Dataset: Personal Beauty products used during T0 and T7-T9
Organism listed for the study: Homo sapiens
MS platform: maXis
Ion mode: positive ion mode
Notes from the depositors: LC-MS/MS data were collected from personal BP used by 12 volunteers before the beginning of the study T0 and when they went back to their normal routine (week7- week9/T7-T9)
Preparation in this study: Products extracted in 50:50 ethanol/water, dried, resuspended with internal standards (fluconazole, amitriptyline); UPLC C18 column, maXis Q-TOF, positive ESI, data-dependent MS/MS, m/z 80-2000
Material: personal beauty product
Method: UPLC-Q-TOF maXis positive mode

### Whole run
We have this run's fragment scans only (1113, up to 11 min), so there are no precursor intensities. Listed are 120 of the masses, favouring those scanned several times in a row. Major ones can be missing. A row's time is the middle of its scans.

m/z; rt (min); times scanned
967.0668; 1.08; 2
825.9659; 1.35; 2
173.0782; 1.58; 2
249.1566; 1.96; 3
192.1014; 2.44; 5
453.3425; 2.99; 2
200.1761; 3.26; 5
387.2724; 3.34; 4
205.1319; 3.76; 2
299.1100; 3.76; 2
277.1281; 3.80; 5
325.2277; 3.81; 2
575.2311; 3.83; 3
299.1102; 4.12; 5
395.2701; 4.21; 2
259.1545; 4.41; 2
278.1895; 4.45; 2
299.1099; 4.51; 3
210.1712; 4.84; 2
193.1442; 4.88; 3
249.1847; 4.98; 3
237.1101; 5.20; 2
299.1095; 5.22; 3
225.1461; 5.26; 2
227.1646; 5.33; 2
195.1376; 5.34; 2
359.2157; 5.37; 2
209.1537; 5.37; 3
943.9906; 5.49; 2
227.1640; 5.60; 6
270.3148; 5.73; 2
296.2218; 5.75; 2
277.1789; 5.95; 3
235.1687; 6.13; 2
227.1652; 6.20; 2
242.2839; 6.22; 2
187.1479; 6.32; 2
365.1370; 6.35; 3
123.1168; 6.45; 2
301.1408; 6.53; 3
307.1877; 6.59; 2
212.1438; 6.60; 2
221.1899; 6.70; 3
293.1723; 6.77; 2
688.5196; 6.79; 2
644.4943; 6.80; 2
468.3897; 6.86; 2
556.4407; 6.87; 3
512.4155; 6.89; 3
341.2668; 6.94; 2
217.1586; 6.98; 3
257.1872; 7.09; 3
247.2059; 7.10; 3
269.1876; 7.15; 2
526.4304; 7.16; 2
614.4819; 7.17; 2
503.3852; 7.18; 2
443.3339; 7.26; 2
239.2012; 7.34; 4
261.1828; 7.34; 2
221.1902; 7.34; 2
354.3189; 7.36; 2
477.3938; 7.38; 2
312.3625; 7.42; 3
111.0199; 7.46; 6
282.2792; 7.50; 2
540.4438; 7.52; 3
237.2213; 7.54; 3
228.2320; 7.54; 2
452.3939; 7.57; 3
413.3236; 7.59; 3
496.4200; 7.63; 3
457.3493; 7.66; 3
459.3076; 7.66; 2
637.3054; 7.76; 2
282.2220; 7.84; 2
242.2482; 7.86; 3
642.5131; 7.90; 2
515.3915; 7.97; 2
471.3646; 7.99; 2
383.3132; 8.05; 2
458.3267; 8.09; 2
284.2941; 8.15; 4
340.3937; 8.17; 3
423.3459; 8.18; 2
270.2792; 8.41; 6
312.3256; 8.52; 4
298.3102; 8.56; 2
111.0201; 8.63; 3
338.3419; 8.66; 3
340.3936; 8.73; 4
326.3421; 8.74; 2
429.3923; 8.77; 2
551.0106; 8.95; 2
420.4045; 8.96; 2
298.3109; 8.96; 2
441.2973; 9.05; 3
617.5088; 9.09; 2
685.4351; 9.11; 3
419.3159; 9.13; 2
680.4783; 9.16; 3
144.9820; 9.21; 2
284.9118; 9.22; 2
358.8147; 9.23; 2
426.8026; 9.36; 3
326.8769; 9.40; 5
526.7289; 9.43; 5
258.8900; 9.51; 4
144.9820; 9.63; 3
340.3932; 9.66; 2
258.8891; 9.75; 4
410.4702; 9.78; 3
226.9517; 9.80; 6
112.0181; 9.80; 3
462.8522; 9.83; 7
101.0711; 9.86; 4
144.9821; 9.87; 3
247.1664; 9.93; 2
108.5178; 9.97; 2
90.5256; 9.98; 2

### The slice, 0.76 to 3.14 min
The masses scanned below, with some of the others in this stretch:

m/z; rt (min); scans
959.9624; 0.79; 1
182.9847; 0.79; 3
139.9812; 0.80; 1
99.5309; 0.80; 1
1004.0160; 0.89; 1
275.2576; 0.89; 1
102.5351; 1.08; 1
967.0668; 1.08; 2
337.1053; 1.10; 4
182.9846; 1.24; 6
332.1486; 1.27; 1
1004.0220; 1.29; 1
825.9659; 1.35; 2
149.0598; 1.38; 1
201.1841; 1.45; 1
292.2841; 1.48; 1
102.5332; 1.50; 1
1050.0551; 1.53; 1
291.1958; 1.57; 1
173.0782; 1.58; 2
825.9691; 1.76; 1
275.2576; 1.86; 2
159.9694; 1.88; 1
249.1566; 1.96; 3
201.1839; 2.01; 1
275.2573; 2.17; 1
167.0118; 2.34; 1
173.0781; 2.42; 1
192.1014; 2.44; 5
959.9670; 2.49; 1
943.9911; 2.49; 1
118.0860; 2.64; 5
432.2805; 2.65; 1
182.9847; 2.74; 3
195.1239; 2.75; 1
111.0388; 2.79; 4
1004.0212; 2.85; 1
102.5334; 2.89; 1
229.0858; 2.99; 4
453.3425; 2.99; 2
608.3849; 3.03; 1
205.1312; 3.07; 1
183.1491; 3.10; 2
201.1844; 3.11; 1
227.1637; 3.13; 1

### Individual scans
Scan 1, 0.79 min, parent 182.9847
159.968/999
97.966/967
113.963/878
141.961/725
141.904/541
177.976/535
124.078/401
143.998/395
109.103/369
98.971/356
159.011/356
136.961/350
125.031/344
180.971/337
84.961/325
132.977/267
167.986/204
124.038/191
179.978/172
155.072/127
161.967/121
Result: Likely inorganic or metal-containing ion. This scan alone may not settle the call.

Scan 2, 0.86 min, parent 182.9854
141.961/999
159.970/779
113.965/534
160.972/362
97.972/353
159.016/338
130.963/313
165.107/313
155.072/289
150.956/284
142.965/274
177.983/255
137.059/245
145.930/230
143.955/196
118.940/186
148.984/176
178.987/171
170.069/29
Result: Likely inorganic or metal-containing ion. This scan alone may not settle the call.

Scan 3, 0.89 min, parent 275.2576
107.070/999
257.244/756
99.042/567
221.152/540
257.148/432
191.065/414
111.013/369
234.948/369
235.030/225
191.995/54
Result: Tentative composition C16H35O3+. This ion alone may not settle the call. Some main peaks are unassigned, so the spectrum may be mixed.

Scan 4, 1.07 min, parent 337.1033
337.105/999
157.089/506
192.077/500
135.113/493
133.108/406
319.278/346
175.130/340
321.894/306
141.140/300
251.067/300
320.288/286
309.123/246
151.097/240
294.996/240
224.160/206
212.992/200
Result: Tentative composition C18H18NaO5+. This ion alone may not settle the call. Some main peaks are unassigned, so the spectrum may be mixed.

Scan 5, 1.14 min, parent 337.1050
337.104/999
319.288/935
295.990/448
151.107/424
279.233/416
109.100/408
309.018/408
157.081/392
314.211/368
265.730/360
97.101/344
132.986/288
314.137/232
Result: The ion is C18H18NaO5+. This ion alone may not settle the call. Some main peaks are unassigned, so the spectrum may be mixed.

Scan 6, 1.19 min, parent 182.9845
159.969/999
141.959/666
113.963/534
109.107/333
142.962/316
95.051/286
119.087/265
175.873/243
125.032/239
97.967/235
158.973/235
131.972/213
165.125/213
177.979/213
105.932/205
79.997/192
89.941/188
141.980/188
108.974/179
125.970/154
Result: Likely inorganic or metal-containing ion. This scan alone may not settle the call.

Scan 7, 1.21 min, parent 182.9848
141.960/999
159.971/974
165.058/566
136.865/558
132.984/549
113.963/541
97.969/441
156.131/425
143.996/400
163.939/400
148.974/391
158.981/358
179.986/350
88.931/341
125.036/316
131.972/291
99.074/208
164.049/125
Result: Likely inorganic or metal-containing ion. This scan alone may not settle the call.

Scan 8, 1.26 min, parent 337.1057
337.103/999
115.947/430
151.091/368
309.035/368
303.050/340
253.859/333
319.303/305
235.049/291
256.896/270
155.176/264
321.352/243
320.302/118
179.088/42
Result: The ion is C18H18NaO5+. This ion alone may not settle the call. Some main peaks are unassigned, so the spectrum may be mixed.

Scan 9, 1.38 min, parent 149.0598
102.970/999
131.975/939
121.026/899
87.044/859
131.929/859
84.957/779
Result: Tentative composition C9H9O2+. The call may need more than this one scan. Some main peaks are unassigned, so the spectrum may be mixed.

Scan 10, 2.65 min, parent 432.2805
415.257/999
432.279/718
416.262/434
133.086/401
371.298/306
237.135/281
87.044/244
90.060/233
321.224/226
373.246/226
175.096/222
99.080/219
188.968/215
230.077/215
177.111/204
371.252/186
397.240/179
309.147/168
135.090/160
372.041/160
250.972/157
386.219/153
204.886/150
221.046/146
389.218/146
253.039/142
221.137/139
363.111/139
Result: The ion is C18H42NO10+. This scan alone may not settle the call.

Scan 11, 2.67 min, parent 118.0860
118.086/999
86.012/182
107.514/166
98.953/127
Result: Tentative composition C5H12NO2+. This scan alone may not settle the call.

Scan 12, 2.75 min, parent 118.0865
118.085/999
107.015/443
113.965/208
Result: The ion is C5H12NO2+. This scan alone may not settle the call.

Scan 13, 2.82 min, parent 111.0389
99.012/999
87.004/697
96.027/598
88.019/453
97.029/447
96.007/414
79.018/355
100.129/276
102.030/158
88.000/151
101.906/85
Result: No confident match or formula.

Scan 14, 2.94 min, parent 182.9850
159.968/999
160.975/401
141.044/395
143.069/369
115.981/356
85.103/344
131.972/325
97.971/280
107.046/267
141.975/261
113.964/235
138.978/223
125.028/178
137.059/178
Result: Likely inorganic or metal-containing ion. This scan alone may not settle the call.

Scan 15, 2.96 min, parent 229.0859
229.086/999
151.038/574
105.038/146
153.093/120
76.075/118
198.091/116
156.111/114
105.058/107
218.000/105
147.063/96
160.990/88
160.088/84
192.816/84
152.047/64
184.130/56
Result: C14H13O3+; most likely C14H12O3 as [M+H]+. No structure assigned.

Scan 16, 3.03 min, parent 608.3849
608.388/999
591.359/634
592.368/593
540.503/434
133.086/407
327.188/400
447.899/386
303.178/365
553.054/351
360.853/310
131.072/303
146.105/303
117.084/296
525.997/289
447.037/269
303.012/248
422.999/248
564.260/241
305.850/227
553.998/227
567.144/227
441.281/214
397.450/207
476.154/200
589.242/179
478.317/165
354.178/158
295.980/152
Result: Tentative composition C26H58NO14+. This scan alone may not settle the call. Some main peaks are unassigned, so the spectrum may be mixed.

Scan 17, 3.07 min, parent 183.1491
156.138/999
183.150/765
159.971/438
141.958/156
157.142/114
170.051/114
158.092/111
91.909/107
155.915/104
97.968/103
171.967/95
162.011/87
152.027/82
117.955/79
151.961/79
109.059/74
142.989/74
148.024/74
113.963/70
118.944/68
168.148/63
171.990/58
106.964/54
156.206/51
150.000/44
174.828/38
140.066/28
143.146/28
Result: Tentative composition C10H19N2O+. The call may need more than this one scan.

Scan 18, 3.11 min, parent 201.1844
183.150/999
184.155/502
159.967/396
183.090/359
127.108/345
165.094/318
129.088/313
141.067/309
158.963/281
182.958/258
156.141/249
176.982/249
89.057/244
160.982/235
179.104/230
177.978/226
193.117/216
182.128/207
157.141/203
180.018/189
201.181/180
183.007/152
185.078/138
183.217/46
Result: Tentative composition C12H25O2+. This scan alone may not settle the call. Some main peaks are unassigned, so the spectrum may be mixed.

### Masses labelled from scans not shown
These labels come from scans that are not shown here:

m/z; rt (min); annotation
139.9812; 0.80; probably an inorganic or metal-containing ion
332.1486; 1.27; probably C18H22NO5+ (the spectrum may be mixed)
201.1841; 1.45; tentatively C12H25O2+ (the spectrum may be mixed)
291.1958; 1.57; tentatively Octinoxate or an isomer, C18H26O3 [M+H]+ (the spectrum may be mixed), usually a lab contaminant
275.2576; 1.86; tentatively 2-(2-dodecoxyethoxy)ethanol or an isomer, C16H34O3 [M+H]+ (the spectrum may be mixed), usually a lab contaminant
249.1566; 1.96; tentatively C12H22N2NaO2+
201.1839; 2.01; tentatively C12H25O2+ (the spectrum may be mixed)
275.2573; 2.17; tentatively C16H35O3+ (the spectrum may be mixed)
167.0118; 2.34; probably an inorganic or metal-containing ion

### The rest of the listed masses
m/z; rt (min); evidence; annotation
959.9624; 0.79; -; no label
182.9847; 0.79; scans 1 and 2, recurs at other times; probably an inorganic or metal-containing ion (perhaps background, or a peak's tail)
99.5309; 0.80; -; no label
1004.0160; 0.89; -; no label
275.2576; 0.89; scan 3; tentatively C16H35O3+ (the spectrum may be mixed)
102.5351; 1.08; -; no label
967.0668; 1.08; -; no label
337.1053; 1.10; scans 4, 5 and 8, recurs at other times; tentatively C18H18NaO5+ (the spectrum may be mixed) (perhaps background, or a peak's tail)
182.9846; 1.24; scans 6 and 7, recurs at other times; probably an inorganic or metal-containing ion (perhaps background, or a peak's tail)
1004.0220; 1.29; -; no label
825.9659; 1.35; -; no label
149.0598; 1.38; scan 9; tentatively C9H9O2+ (the spectrum may be mixed)
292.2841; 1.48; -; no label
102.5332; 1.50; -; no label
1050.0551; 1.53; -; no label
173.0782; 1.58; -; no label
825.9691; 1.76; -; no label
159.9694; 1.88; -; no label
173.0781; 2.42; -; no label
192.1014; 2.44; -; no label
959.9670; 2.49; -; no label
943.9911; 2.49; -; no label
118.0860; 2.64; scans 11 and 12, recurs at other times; tentatively C5H12NO2+ (perhaps background, or a peak's tail)
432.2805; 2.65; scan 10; probably C18H42NO10+
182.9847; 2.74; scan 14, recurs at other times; probably an inorganic or metal-containing ion (perhaps background, or a peak's tail)
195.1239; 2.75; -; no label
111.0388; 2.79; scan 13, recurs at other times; no label (perhaps background, or a peak's tail)
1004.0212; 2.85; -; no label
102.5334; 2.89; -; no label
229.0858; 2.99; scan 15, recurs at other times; probably C14H12O3 [M+H]+ (perhaps background, or a peak's tail)
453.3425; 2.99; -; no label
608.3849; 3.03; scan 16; tentatively C26H58NO14+ (the spectrum may be mixed)
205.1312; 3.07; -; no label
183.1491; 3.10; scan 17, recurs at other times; tentatively C10H19N2O+ (perhaps background, or a peak's tail)
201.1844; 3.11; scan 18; tentatively C12H25O2+ (the spectrum may be mixed)
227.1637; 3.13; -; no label